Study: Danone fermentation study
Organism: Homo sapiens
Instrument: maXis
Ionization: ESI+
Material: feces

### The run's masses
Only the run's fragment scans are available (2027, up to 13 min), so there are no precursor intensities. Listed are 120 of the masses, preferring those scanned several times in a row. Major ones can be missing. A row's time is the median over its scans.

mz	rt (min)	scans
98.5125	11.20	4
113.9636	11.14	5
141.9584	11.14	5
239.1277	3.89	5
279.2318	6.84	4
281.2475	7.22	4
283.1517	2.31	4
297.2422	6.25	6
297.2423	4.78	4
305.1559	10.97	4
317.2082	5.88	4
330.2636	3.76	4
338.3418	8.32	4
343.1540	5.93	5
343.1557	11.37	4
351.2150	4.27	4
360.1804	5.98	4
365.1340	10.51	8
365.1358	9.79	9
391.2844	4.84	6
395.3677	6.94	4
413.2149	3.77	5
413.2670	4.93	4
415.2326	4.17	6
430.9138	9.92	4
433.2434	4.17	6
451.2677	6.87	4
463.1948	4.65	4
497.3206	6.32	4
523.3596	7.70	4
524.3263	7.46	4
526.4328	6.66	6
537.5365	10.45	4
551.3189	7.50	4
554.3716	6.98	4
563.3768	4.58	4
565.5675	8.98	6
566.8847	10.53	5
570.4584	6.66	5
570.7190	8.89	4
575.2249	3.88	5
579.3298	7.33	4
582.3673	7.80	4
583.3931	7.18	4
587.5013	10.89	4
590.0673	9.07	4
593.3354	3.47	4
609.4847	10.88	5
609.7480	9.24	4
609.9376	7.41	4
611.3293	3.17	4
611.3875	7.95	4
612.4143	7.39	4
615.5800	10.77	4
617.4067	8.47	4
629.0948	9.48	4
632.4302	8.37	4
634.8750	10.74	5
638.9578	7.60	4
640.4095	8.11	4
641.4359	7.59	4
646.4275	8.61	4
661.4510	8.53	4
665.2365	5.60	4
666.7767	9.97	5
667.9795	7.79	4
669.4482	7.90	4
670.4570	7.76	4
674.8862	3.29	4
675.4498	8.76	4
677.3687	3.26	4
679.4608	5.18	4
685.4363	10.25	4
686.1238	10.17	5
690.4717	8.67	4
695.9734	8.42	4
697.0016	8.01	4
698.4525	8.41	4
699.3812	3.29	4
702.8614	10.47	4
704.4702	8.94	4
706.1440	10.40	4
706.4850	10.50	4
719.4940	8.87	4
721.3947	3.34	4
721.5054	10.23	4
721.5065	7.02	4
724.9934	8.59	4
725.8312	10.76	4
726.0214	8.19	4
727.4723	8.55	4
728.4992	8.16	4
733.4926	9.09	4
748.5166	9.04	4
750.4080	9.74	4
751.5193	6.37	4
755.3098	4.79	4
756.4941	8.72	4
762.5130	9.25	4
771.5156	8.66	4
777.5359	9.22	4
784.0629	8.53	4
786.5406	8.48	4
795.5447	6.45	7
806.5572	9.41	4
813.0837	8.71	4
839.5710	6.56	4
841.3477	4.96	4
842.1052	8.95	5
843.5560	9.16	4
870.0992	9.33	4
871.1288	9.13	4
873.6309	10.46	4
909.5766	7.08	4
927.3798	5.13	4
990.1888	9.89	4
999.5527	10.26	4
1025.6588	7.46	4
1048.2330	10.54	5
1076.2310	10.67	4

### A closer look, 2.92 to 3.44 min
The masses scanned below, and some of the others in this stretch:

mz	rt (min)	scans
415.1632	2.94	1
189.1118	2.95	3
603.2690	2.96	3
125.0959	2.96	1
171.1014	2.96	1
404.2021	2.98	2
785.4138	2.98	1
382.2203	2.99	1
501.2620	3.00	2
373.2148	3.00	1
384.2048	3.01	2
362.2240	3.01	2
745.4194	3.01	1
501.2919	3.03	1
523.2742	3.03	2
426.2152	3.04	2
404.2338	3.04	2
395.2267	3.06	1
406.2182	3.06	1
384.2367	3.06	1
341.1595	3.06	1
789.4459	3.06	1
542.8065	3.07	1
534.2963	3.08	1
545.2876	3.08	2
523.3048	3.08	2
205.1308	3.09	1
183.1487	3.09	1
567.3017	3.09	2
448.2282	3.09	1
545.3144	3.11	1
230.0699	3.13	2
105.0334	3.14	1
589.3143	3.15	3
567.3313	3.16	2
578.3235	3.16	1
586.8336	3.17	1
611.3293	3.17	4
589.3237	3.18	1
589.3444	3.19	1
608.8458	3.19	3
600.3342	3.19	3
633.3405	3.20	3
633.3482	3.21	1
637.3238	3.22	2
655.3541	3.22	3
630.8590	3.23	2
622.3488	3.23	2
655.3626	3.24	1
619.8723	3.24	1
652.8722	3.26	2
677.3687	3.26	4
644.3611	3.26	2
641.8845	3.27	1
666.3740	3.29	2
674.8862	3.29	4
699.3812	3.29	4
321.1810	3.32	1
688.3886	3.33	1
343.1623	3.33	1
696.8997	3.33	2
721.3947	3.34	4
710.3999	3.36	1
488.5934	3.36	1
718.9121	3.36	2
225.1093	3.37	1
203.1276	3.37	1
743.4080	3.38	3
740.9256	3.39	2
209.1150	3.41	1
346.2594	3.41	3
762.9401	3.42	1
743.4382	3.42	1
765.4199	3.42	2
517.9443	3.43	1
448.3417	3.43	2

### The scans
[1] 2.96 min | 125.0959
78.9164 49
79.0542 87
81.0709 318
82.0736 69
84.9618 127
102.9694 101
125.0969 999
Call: C8H13O+; most likely C8H12O as [M+H]+. No structure assigned.

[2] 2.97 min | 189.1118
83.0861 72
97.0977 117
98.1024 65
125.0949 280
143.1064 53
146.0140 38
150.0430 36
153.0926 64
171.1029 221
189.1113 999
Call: Ion formula C9H17O4+; adduct and structure open. A better scan would help confirm this.

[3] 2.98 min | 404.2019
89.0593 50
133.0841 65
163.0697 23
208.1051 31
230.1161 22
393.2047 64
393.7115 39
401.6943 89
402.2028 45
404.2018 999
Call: Low-mass fragments fit 89.0593 C4H9O2+.

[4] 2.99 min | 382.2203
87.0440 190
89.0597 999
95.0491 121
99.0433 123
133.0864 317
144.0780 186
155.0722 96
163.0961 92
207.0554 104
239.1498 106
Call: Best ion formula, uncertain: C20H32NO6+. A better scan would help confirm this.
Peak formulas, by exact mass:
  239.1498 C10H23O6+
  163.0961 C7H15O4+
  133.0864 C6H13O3+
  99.0433 C5H7O2+
  95.0491 C6H7O+
  89.0597 C4H9O2+
  87.0440 C4H7O2+

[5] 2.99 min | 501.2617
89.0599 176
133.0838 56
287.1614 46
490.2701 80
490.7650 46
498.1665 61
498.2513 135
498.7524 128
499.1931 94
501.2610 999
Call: Best ion formula, uncertain: C30H38NaO5+. This ion alone may not settle the call.

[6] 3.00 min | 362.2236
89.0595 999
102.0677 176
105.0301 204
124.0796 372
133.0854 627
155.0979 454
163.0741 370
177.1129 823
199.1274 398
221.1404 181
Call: Low-mass fragments fit 89.0595 C4H9O2+.

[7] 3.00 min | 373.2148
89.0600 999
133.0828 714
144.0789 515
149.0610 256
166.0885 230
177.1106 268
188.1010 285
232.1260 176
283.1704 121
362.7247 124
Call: Reads as magnesium adduct ion (MgC11H33N4O8+).

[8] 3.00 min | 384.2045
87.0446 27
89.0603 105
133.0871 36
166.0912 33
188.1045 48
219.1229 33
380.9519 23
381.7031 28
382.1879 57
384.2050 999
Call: Low-mass fragments fit 89.0603 C4H9O2+, 87.0446 C4H7O2+.

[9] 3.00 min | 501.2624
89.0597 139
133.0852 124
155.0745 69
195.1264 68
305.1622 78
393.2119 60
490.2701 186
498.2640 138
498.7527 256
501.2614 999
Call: Best ion formula, uncertain: C30H38NaO5+. This ion alone may not settle the call.

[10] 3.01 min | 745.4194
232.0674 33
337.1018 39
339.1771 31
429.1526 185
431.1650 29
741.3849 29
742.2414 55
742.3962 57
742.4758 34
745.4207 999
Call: Best ion formula, uncertain: C32H66NaO17+. This ion alone may not settle the call.

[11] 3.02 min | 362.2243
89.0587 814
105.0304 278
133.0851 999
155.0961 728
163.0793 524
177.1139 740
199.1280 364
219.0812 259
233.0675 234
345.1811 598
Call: Low-mass fragments fit 89.0587 C4H9O2+.

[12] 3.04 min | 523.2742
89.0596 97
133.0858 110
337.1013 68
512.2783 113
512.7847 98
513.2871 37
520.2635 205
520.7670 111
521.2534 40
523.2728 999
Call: Best ion formula, uncertain: C22H44NaO12+. This ion alone may not settle the call.

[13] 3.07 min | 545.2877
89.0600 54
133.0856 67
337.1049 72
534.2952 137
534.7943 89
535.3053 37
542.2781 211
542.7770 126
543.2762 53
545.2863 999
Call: Low-mass fragments fit 89.0600 C4H9O2+.

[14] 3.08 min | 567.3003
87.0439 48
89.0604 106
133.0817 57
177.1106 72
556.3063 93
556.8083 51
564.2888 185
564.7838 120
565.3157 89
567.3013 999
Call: Low-mass fragments fit 89.0604 C4H9O2+, 87.0439 C4H7O2+.

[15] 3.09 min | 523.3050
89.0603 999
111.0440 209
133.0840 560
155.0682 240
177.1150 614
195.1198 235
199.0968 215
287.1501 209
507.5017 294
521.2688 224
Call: Low-mass fragments fit 111.0440 C6H7O2+, 89.0603 C4H9O2+.

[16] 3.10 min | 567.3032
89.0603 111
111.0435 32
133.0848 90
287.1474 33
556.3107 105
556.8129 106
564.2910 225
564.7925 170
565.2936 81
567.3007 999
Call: Low-mass fragments fit 89.0603 C4H9O2+.

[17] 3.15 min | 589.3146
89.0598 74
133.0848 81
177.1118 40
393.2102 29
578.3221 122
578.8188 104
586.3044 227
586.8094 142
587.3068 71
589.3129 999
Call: Low-mass fragments fit 89.0598 C4H9O2+.

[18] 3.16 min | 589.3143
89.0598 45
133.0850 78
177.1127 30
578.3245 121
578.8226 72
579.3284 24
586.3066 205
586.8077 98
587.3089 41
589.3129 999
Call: Low-mass fragments fit 89.0598 C4H9O2+.

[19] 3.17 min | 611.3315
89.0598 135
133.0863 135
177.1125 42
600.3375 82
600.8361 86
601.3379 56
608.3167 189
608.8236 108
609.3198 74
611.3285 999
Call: Low-mass fragments fit 133.0863 C6H13O3+, 89.0598 C4H9O2+.

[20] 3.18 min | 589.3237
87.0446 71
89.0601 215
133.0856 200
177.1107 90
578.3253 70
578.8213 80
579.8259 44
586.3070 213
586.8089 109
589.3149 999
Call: Low-mass fragments fit 89.0601 C4H9O2+, 87.0446 C4H7O2+.

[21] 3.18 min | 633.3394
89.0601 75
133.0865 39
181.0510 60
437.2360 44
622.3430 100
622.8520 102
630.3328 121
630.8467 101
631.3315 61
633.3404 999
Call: Low-mass fragments fit 133.0865 C6H13O3+, 89.0601 C4H9O2+.

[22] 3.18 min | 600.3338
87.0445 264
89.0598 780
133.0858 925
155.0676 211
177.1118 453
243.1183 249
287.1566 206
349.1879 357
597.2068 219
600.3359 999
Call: Low-mass fragments fit 89.0598 C4H9O2+, 87.0445 C4H7O2+.

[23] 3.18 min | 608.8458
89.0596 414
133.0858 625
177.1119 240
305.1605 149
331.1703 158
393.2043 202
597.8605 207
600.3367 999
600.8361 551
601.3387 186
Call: Low-mass fragments fit 89.0596 C4H9O2+.

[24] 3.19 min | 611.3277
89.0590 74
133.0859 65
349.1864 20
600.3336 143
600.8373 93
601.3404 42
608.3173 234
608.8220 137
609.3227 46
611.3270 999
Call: Best ion formula, uncertain: C26H52NaO14+. This ion alone may not settle the call.

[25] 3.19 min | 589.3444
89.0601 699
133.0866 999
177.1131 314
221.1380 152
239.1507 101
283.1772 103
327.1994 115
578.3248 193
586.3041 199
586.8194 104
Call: Best ion formula, uncertain: C26H53O14+. A better scan would help confirm this.
Peak formulas, by exact mass:
  327.1994 C14H31O8+
  221.1380 C10H21O5+
  133.0866 C6H13O3+
  89.0601 C4H9O2+

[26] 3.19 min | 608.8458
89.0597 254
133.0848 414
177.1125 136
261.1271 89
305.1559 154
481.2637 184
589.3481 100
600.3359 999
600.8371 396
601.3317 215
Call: Low-mass fragments fit 89.0597 C4H9O2+.

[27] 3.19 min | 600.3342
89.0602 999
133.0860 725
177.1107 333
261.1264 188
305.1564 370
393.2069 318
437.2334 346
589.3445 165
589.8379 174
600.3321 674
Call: Low-mass fragments fit 133.0860 C6H13O3+, 89.0602 C4H9O2+.

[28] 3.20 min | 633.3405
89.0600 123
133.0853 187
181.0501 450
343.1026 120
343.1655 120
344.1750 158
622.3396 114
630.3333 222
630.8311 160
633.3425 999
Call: Low-mass fragments fit 89.0600 C4H9O2+.

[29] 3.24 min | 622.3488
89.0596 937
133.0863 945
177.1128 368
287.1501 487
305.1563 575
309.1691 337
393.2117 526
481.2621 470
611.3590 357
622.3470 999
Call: Low-mass fragments fit 133.0863 C6H13O3+, 89.0596 C4H9O2+.

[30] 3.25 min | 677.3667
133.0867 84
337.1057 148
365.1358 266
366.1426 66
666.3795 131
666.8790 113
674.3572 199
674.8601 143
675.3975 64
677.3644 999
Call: Low-mass fragments fit 133.0867 C6H13O3+.

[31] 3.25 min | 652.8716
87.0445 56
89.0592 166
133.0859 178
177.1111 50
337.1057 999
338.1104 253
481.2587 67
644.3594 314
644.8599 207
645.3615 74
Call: Low-mass fragments fit 133.0859 C6H13O3+, 89.0592 C4H9O2+, 87.0445 C4H7O2+.

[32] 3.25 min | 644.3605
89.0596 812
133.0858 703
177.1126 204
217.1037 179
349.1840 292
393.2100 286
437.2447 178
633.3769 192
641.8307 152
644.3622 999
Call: Low-mass fragments fit 133.0858 C6H13O3+, 89.0596 C4H9O2+.

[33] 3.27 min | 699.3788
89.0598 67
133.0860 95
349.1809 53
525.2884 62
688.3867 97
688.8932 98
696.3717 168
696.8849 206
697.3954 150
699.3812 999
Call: Low-mass fragments fit 133.0860 C6H13O3+, 89.0598 C4H9O2+.

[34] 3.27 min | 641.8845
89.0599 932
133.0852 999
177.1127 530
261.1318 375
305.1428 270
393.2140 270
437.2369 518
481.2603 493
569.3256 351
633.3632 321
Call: Low-mass fragments fit 89.0599 C4H9O2+.

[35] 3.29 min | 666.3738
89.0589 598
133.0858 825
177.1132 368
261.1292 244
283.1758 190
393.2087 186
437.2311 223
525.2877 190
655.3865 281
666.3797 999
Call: Low-mass fragments fit 89.0589 C4H9O2+.

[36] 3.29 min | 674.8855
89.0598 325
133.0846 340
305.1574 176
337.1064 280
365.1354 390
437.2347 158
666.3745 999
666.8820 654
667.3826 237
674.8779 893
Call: Low-mass fragments fit 89.0598 C4H9O2+.

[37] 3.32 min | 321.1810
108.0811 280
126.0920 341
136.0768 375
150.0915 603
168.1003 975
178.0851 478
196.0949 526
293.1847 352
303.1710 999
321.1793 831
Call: C17H25N2O4+; most likely C17H24N2O4 as [M+H]+. No structure assigned.
Peak formulas, by exact mass:
  321.1793 precursor
  303.1710 C17H23N2O3+ loss of H2O
  293.1847 C16H25N2O3+ loss of CO
  178.0851 C10H12NO2+
  150.0915 C9H12NO+
  126.0920 C7H12NO+
  108.0811 C7H10N+

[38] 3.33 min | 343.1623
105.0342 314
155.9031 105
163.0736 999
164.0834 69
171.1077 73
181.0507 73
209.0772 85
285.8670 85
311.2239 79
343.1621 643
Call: Appears at about the same time as scan 37, and the two masses fit one molecule, C17H24N2O4, as [M+H]+ there and [M+Na]+ here. So this ion is probably C17H24N2NaO4+.
Peak formulas, by exact mass:
  343.1621 precursor
  209.0772 C9H14NaO4+
  163.0736 C8H12NaO2+
  105.0342 C7H5O+

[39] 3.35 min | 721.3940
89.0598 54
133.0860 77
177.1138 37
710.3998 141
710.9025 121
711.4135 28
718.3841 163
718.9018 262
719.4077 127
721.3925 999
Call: Low-mass fragments fit 133.0860 C6H13O3+, 89.0598 C4H9O2+.

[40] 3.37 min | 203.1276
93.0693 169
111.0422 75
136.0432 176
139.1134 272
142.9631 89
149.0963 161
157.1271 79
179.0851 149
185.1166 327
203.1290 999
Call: C10H19O4+; most likely C10H18O4 as [M+H]+. No structure assigned.

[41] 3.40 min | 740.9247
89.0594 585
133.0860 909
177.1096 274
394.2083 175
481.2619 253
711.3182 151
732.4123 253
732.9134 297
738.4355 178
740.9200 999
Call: Low-mass fragments fit 133.0860 C6H13O3+, 89.0594 C4H9O2+.

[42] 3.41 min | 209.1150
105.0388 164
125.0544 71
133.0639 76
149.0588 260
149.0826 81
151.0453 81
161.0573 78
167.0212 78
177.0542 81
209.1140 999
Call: Best ion formula, uncertain: C10H18NaO3+. A better scan would help confirm this.

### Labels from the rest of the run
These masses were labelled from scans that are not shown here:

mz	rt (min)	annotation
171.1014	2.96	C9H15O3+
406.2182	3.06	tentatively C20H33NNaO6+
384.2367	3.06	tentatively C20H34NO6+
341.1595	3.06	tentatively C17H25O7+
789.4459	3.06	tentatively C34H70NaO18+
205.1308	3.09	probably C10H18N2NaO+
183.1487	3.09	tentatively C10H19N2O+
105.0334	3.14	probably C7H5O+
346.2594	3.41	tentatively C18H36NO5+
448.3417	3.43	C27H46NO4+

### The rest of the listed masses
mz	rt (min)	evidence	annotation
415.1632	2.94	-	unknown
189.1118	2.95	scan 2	probably C9H17O4+
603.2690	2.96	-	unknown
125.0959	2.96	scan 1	probably C8H12O [M+H]+
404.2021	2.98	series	probably an ethoxylated polymer, in a series 44.026 Da apart in neutral mass
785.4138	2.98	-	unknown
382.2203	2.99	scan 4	tentatively C20H32NO6+
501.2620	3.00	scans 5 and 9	tentatively C30H38NaO5+, in a PEG-type series, so probably a contaminant
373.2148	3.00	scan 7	probably a magnesium adduct ion
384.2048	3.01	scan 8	unknown
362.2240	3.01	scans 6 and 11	unknown
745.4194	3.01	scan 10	tentatively C32H66NaO17+
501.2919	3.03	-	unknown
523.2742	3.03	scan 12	tentatively C22H44NaO12+, in a PEG-type series, so probably a contaminant
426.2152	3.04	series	probably an ethoxylated polymer, in a series 44.026 Da apart in neutral mass
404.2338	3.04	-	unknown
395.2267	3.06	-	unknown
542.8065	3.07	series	probably an ethoxylated polymer, in a series 44.026 Da apart in neutral mass
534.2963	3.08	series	probably an ethoxylated polymer, in a series 44.026 Da apart in neutral mass
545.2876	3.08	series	probably an ethoxylated polymer, in a series 44.026 Da apart in neutral mass
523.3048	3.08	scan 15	unknown
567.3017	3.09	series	probably an ethoxylated polymer, in a series 44.026 Da apart in neutral mass
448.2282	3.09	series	probably an ethoxylated polymer, in a series 44.026 Da apart in neutral mass
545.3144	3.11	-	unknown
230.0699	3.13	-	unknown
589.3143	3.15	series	probably an ethoxylated polymer, in a series 44.026 Da apart in neutral mass
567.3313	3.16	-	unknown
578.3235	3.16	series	probably an ethoxylated polymer, in a series 44.026 Da apart in neutral mass
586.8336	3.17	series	probably an ethoxylated polymer, in a series 44.026 Da apart in neutral mass
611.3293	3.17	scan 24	tentatively C26H52NaO14+, in a PEG-type series, so probably a contaminant
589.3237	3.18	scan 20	unknown
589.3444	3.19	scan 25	tentatively C26H53O14+
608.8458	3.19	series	probably an ethoxylated polymer, in a series 44.026 Da apart in neutral mass
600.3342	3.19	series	probably an ethoxylated polymer, in a series 44.026 Da apart in neutral mass
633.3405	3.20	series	probably an ethoxylated polymer, in a series 44.026 Da apart in neutral mass
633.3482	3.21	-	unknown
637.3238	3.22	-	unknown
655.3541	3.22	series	probably an ethoxylated polymer, in a series 44.026 Da apart in neutral mass
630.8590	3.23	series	probably an ethoxylated polymer, in a series 44.026 Da apart in neutral mass
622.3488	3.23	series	probably an ethoxylated polymer, in a series 44.026 Da apart in neutral mass
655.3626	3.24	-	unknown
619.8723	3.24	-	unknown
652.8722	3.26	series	probably an ethoxylated polymer, in a series 44.026 Da apart in neutral mass
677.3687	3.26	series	probably an ethoxylated polymer, in a series 44.026 Da apart in neutral mass
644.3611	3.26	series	probably an ethoxylated polymer, in a series 44.026 Da apart in neutral mass
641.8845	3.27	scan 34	unknown
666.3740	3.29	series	probably an ethoxylated polymer, in a series 44.026 Da apart in neutral mass
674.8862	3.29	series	probably an ethoxylated polymer, in a series 44.026 Da apart in neutral mass
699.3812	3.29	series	probably an ethoxylated polymer, in a series 44.026 Da apart in neutral mass
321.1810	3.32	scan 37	probably C17H24N2O4 [M+H]+
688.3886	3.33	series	probably an ethoxylated polymer, in a series 44.026 Da apart in neutral mass
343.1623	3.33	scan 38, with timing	probably [M+Na]+ of the molecule that gives 321.1810 (C17H24N2O4)
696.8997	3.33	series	probably an ethoxylated polymer, in a series 44.026 Da apart in neutral mass
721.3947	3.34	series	probably an ethoxylated polymer, in a series 44.026 Da apart in neutral mass
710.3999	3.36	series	probably an ethoxylated polymer, in a series 44.026 Da apart in neutral mass
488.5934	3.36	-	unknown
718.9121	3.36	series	probably an ethoxylated polymer, in a series 44.026 Da apart in neutral mass
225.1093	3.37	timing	probably [M+Na]+ of the molecule that gives 203.1276 (C10H18O4)
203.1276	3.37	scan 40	probably C10H18O4 [M+H]+
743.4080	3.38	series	probably an ethoxylated polymer, in a series 44.026 Da apart in neutral mass
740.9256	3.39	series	probably an ethoxylated polymer, in a series 44.026 Da apart in neutral mass
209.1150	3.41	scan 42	tentatively C10H18NaO3+
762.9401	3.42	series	probably an ethoxylated polymer, in a series 44.026 Da apart in neutral mass
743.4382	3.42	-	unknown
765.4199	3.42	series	probably an ethoxylated polymer, in a series 44.026 Da apart in neutral mass
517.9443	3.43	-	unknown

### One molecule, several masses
- At 3.32 min, 2 masses probably come from one molecule, C17H24N2O4: 321.1810 [M+H]+ and 343.1623 [M+Na]+.
- At 3.37 min, 2 masses probably come from one molecule, C10H18O4: 203.1276 [M+H]+ and 225.1093 [M+Na]+.